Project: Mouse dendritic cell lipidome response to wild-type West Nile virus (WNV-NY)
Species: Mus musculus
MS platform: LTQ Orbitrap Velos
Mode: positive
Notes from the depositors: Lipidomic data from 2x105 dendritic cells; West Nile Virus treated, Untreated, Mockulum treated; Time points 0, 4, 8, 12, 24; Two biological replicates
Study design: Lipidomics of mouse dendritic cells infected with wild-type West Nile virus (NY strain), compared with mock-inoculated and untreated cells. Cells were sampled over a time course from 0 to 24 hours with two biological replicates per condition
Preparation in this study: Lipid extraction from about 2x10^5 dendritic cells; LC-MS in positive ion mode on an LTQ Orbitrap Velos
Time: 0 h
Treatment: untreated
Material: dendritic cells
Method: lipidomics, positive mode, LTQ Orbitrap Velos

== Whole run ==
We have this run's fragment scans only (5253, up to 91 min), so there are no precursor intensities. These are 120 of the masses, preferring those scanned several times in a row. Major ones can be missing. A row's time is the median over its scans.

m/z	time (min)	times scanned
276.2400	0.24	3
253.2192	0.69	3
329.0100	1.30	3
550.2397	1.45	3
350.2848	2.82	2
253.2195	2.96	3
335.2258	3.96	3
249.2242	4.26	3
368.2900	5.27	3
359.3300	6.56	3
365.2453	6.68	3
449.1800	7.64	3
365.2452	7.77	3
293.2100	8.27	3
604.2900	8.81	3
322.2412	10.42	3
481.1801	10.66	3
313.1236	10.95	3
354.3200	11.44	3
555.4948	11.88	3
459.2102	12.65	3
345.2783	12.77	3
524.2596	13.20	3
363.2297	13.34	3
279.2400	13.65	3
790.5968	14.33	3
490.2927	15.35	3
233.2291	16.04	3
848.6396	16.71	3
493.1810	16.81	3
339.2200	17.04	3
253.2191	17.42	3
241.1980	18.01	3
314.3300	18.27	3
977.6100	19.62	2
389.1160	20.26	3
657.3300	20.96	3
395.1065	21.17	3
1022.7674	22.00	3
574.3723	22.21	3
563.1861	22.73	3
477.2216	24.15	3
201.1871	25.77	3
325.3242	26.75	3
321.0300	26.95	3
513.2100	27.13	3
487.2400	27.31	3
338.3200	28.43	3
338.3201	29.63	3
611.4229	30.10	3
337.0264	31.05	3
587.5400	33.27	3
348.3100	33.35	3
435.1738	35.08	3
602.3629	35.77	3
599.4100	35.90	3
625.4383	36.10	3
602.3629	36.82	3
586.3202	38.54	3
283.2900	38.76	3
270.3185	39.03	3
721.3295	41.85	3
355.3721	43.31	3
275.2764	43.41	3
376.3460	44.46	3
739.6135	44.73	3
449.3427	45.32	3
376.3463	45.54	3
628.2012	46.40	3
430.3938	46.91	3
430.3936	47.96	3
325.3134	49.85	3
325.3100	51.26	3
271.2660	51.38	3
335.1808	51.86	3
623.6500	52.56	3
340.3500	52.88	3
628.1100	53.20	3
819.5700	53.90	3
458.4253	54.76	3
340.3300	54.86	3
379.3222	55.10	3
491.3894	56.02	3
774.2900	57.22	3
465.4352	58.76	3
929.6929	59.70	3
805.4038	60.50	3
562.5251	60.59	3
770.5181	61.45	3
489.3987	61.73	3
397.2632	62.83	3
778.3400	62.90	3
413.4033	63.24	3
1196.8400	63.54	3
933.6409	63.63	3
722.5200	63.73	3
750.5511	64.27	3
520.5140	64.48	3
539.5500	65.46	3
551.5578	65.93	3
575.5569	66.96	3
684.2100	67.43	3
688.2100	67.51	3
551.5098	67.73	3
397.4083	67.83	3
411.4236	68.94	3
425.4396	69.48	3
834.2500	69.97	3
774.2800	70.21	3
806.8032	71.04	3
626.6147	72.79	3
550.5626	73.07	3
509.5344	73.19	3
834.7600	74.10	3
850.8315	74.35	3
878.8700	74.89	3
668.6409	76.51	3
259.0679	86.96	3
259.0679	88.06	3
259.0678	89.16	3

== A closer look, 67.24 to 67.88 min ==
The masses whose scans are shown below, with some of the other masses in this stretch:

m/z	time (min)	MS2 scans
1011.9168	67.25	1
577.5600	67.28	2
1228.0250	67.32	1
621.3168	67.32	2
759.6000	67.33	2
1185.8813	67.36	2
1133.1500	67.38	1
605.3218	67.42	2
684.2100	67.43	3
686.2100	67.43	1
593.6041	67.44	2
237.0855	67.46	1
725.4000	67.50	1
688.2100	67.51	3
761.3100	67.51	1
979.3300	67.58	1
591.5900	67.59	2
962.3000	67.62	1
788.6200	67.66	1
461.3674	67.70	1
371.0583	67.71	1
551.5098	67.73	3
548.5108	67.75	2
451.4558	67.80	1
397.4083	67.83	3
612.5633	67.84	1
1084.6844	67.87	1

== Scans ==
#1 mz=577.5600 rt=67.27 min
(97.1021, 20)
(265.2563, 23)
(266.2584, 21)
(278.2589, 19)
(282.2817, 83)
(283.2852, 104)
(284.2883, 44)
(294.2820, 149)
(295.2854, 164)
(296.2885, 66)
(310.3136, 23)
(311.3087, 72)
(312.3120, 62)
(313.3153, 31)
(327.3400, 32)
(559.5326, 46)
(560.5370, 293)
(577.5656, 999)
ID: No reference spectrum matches. No confident formula. Mass differences fit NH3 to 560.5370. Small ions: 97.1021 C7H13+.

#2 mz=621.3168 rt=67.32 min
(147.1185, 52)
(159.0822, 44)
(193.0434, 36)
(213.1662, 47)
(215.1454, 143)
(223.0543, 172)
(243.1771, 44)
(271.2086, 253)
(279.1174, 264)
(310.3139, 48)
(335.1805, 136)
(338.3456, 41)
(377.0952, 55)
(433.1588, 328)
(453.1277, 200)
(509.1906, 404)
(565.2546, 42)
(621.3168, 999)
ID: C33H51O7P2+; most likely C33H50O7P2 as [M+H]+. No structure assigned. Estimated probability 0.96. Class: Benzene and substituted derivatives.
Peak assignments:
621.3168 precursor
565.2546 C29H43O7P2+
509.1906 C25H35O7P2+
453.1277 C21H27O7P2+
433.1588 C19H31O7P2+
377.0952 C15H23O7P2+
271.2086 C19H27O+
243.1771 C17H23O+
223.0543 C11H12O3P+
215.1454 C15H19O+
213.1662 C16H21+
159.0822 C11H11O+
147.1185 C11H15+

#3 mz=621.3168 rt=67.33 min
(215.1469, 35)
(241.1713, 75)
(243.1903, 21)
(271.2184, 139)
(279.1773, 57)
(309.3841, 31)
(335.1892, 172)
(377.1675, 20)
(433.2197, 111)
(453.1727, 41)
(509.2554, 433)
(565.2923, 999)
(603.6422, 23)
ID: C33H51O7P2+; most likely C33H50O7P2 as [M+H]+. No structure assigned. Estimated probability 0.89. Class: Benzene and substituted derivatives. A better scan would help confirm this.
Candidates for C33H50O7P2 [M+H]+, with the chance of each:
29% CC(C)(C)c1ccc(OP2OCC3(CO2)COP(=O)(Oc2ccc(C(C)(C)C)cc2C(C)(C)C)OC3)c(C(C)(C)C)c1
3% CC(C)(C)c1ccc(OP2(=O)OCC3(CO2)COP(=O)(c2ccc(C(C)(C)C)cc2C(C)(C)C)OC3)c(C(C)(C)C)c1 (in silico)
68% not listed
Peak assignments:
565.2923 C30H47O6P2+

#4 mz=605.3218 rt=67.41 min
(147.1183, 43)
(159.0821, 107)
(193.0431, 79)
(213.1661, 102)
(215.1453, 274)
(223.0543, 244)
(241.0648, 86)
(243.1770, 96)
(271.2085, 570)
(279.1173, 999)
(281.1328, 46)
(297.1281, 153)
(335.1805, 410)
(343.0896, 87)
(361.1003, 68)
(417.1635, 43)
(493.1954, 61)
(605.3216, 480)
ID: [M+H]+ of C33H50O6P2: Bis (2,4-di-tert-butylphenyl) pentaerythritol diphosphite, CC(C)(C)c1ccc(OP2OCC3(CO2)COP(Oc2ccc(C(C)(C)C)cc2C(C)(C)C)OC3)c(C(C)(C)C)c1, or an isomer much like it. Estimated probability 0.91.
Candidates for C33H50O6P2 [M+H]+, with the chance of each:
41% Bis (2,4-di-tert-butylphenyl) pentaerythritol diphosphite, CC(C)(C)c1ccc(OP2OCC3(CO2)COP(Oc2ccc(C(C)(C)C)cc2C(C)(C)C)OC3)c(C(C)(C)C)c1
59% not listed
Peak assignments:
605.3216 precursor
493.1954 C25H35O6P2+
417.1635 C19H31O6P2+
361.1003 C15H23O6P2+
343.0896 C15H21O5P2+
281.1328 C15H22O3P+
271.2085 C19H27O+
243.1770 C17H23O+
223.0543 C11H12O3P+
215.1453 C15H19O+
213.1661 C16H21+
159.0821 C11H11O+
147.1183 C11H15+

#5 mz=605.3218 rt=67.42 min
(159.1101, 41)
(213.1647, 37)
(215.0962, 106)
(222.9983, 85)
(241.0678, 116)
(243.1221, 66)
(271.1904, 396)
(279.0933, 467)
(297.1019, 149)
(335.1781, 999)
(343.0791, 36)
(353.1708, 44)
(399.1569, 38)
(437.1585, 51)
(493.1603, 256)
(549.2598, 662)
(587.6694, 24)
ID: [M+H]+ of C33H50O6P2, probably Bis (2,4-di-tert-butylphenyl) pentaerythritol diphosphite, CC(C)(C)c1ccc(OP2OCC3(CO2)COP(Oc2ccc(C(C)(C)C)cc2C(C)(C)C)OC3)c(C(C)(C)C)c1. Estimated probability 0.73. Class: Benzene and substituted derivatives. A better scan would help confirm this.
Candidates for C33H50O6P2 [M+H]+, with the chance of each:
73% Bis (2,4-di-tert-butylphenyl) pentaerythritol diphosphite, CC(C)(C)c1ccc(OP2OCC3(CO2)COP(Oc2ccc(C(C)(C)C)cc2C(C)(C)C)OC3)c(C(C)(C)C)c1
27% not listed
Peak assignments:
549.2598 C29H43O6P2+
279.0933 C11H21O4P2+

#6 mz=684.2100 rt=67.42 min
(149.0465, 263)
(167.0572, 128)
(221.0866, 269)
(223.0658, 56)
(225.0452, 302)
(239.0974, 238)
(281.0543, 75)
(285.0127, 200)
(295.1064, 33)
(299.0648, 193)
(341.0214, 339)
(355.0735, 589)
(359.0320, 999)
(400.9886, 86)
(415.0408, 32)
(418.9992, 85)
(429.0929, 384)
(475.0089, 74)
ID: Likely siloxane background ion. Estimated probability 0.95.

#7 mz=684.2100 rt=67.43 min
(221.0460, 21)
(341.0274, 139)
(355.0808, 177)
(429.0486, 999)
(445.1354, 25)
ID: Likely siloxane background ion. A better scan would help confirm this. Estimated probability 0.93.

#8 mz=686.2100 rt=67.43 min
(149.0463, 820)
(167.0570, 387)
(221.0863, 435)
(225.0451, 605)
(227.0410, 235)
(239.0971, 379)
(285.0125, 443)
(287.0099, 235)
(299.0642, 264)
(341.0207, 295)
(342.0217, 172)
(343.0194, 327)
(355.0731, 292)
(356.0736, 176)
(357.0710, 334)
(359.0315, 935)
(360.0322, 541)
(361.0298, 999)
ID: Likely siloxane background ion. Estimated probability 0.95.

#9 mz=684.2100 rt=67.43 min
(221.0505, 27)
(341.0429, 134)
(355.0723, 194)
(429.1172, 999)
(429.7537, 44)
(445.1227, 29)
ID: Likely siloxane background ion. A better scan would help confirm this. Estimated probability 0.93.

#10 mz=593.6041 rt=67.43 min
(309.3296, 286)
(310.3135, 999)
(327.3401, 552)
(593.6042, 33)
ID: [M+H]+ of C38H76N2O2; probably CCCCCCCCCCCCCCCCCC(=O)NCCNC(=O)CCCCCCCCCCCCCCCCC or a near isomer. Estimated probability 0.75. Class: Fatty Acyls.
Peak assignments:
593.6042 precursor
327.3401 C20H43N2O+
310.3135 C20H40NO+
309.3296 C20H41N2+

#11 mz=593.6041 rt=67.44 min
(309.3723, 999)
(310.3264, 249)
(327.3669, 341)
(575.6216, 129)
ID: The ion is C38H77N2O2+. A better scan would help confirm this. Some main peaks are unassigned, so the spectrum may be mixed.

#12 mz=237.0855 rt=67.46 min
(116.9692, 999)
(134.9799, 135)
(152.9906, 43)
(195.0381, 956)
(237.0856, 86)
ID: Reads as calcium adduct ion (CaC8H21O3S+). Estimated probability 0.93.

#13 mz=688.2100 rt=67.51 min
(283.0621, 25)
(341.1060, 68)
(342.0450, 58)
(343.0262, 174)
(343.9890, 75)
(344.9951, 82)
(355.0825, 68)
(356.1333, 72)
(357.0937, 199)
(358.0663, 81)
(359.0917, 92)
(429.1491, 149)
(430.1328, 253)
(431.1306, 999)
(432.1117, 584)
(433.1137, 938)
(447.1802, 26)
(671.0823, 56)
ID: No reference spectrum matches. Tentative formulas, best first: C36H34NO13+ 0.12; C29H38NO18+ 0.10.

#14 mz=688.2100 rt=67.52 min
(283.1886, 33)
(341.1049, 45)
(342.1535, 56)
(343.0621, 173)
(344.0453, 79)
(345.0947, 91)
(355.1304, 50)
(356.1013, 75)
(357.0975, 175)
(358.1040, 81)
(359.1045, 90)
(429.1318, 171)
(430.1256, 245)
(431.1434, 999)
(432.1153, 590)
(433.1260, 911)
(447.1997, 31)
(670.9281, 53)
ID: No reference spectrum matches. Tentative formulas, best first: C36H34NO13+ 0.08.

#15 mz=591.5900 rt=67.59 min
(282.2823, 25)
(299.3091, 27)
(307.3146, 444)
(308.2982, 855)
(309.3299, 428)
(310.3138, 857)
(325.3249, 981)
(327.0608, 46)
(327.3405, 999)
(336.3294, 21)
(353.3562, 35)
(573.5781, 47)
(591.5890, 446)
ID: [M+H]+ of C38H74N2O2; a weak lead is N-[2-[[(Z)-octadec-9-enoyl]amino]ethyl]octadecanamide, CCCCCCCCC=CCCCCCCCC(=O)NCCNC(=O)CCCCCCCCCCCCCCCCC or something close to it. Estimated probability 0.63. Class: Fatty Acyls.
Peak assignments:
591.5890 precursor
573.5781 C38H73N2O+
327.3405 C20H43N2O+
325.3249 C20H41N2O+
310.3138 C20H40NO+
309.3299 C20H41N2+
308.2982 C20H38NO+
307.3146 C20H39N2+

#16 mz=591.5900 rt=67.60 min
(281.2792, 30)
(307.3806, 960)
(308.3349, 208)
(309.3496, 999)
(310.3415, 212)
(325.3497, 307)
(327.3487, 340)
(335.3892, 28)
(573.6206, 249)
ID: The ion is C38H75N2O2+. A better scan would help confirm this.

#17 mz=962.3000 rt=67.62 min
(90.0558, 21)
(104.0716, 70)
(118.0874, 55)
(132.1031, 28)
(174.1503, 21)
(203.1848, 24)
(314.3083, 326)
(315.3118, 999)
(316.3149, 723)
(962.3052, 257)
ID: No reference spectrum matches. No confident formula. Small ions: 118.0874 C5H12NO2+, 104.0716 C4H10NO2+.

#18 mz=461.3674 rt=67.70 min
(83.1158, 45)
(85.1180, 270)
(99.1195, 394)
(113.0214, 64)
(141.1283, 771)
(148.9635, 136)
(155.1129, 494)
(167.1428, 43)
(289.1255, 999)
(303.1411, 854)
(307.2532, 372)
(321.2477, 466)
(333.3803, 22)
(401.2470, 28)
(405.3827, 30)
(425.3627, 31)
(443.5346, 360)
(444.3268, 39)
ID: The ion is C29H49O4+. A better scan would help confirm this. Some main peaks are unassigned, so the spectrum may be mixed.

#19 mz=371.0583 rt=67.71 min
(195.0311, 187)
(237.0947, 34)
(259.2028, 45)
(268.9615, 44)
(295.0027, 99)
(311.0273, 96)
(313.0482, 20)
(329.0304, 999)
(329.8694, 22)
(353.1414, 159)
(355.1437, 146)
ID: Likely inorganic or metal-containing ion. A better scan would help confirm this. Estimated probability 0.77.

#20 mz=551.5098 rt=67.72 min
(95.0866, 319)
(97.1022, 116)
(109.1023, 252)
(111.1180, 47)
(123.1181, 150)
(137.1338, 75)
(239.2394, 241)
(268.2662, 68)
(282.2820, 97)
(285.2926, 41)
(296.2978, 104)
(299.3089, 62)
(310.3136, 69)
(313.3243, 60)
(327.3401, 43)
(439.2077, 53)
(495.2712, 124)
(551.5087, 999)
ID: The ion is C35H67O4+. Estimated probability 1.00. Class: Glycerolipids.
Peak assignments:
551.5087 precursor
239.2394 C16H31O+
137.1338 C10H17+
123.1181 C9H15+
111.1180 C8H15+
109.1023 C8H13+
97.1022 C7H13+
95.0866 C7H11+

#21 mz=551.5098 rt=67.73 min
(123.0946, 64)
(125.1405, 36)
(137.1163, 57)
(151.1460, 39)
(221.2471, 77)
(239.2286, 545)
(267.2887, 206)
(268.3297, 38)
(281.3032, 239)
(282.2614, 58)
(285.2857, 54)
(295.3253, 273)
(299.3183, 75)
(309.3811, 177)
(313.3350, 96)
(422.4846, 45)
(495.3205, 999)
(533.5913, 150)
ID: The ion is C35H67O4+. A better scan would help confirm this. Some main peaks are unassigned, so the spectrum may be mixed.

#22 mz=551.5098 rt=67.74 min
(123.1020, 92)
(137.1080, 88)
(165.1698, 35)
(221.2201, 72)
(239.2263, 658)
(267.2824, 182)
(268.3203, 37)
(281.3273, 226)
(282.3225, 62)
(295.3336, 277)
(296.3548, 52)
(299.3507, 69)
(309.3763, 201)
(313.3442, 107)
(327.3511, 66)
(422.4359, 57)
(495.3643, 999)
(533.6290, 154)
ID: The ion is C35H67O4+. A better scan would help confirm this. Some main peaks are unassigned, so the spectrum may be mixed.

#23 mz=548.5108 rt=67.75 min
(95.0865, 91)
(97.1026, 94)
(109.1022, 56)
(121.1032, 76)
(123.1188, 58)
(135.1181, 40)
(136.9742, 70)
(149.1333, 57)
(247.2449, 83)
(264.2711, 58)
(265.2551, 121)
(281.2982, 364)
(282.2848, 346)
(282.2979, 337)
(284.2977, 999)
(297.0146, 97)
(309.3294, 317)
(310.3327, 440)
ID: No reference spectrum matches. No confident formula. Small ions: 123.1188 C9H15+, 121.1032 C9H13+, 109.1022 C8H13+, 97.1026 C7H13+, 95.0865 C7H11+.

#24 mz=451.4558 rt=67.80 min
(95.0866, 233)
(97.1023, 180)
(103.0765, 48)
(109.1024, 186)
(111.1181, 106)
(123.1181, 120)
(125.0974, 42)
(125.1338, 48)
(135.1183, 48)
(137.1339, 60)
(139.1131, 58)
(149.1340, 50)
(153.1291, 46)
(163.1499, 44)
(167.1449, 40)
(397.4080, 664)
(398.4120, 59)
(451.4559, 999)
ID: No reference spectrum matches. Tentative formulas, best first: C30H59O2+ 0.51. Assuming C30H59O2+: assigned product ions: 397.4080 C26H53O2+, 167.1449 C11H19O+, 163.1499 C12H19+, 153.1291 C10H17O+, 149.1340 C11H17+, 139.1131 C9H15O+, 137.1339 C10H17+, 135.1183 C10H15+, 125.1338 C9H17+, 125.0974 C8H13O+, 123.1181 C9H15+, 111.1181 C8H15+, 109.1024 C8H13+, 103.0765 C5H11O2+, 97.1023 C7H13+, 95.0866 C7H11+.

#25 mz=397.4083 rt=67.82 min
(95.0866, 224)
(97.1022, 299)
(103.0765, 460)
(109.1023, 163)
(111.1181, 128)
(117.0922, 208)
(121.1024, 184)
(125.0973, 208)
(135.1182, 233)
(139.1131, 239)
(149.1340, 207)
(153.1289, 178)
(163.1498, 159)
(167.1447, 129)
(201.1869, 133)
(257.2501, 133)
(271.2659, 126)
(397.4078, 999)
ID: C26H53O2+; most likely C26H52O2 as [M+H]+. No structure assigned. Estimated probability 0.85. Class: Fatty Acyls.
Candidates for C26H52O2 [M+H]+, with the chance of each:
11% Methyl pentacosanoate, CCCCCCCCCCCCCCCCCCCCCCCCC(=O)OC
4% Ethyl tetracosanoate, CCCCCCCCCCCCCCCCCCCCCCCC(=O)OCC
3% octyl octadecanoate, CCCCCCCCCCCCCCCCCC(=O)OCCCCCCCC
82% not listed
Peak assignments:
397.4078 precursor
271.2659 C17H35O2+
257.2501 C16H33O2+
201.1869 C12H25O2+
167.1447 C11H19O+
163.1498 C12H19+
153.1289 C10H17O+
149.1340 C11H17+
139.1131 C9H15O+
135.1182 C10H15+
125.0973 C8H13O+
121.1024 C9H13+
117.0922 C6H13O2+
111.1181 C8H15+
109.1023 C8H13+
103.0765 C5H11O2+
97.1022 C7H13+
95.0866 C7H11+

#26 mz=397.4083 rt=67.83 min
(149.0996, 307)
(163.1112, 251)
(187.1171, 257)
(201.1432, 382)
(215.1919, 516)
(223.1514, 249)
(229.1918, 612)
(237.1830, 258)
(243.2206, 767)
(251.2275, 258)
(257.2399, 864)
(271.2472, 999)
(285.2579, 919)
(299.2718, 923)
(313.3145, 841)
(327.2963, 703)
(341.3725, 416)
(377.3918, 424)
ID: Best ion formula, uncertain: C26H53O2+. A better scan would help confirm this. Some main peaks are unassigned, so the spectrum may be mixed.

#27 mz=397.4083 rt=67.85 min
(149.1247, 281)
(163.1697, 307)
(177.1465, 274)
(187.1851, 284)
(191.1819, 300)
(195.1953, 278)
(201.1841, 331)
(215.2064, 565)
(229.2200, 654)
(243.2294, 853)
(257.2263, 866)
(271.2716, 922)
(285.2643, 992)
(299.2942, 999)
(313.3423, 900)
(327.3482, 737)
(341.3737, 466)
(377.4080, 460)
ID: Best ion formula, uncertain: C26H53O2+. A better scan would help confirm this. Some main peaks are unassigned, so the spectrum may be mixed.

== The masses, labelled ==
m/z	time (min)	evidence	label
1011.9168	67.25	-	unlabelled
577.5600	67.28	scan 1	unlabelled
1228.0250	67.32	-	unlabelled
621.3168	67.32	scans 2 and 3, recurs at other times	probably C33H50O7P2 [M+H]+ (perhaps background, or a peak's tail)
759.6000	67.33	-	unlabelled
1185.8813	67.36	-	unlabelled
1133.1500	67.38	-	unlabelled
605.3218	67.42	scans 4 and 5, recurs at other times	Bis (2,4-di-tert-butylphenyl) pentaerythritol diphosphite or an isomer, C33H50O6P2 [M+H]+, usually a lab contaminant (perhaps background, or a peak's tail)
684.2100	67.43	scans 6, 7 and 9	probably a siloxane background ion
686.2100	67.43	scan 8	probably a siloxane background ion
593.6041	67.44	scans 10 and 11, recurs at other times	likely CCCCCCCCCCCCCCCCCC(=O)NCCNC(=O)CCCCCCCCCCCCCCCCC or an isomer, C38H76N2O2 [M+H]+, usually a lab contaminant (perhaps background, or a peak's tail)
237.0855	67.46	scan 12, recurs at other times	probably a calcium adduct ion (perhaps background, or a peak's tail)
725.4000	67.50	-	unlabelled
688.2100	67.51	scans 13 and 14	unlabelled
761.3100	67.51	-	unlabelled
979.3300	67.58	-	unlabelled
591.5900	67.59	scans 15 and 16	tentatively N-[2-[[(Z)-octadec-9-enoyl]amino]ethyl]octadecanamide or an isomer, C38H74N2O2 [M+H]+, usually a lab contaminant
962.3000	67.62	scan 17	unlabelled
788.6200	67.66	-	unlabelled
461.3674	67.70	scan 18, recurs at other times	probably C29H49O4+ (the spectrum may be mixed) (perhaps background, or a peak's tail)
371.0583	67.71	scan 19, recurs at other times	probably an inorganic or metal-containing ion (perhaps background, or a peak's tail)
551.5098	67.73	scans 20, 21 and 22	C35H67O4+
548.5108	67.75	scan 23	unlabelled
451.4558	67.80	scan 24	unlabelled
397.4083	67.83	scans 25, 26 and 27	probably C26H52O2 [M+H]+
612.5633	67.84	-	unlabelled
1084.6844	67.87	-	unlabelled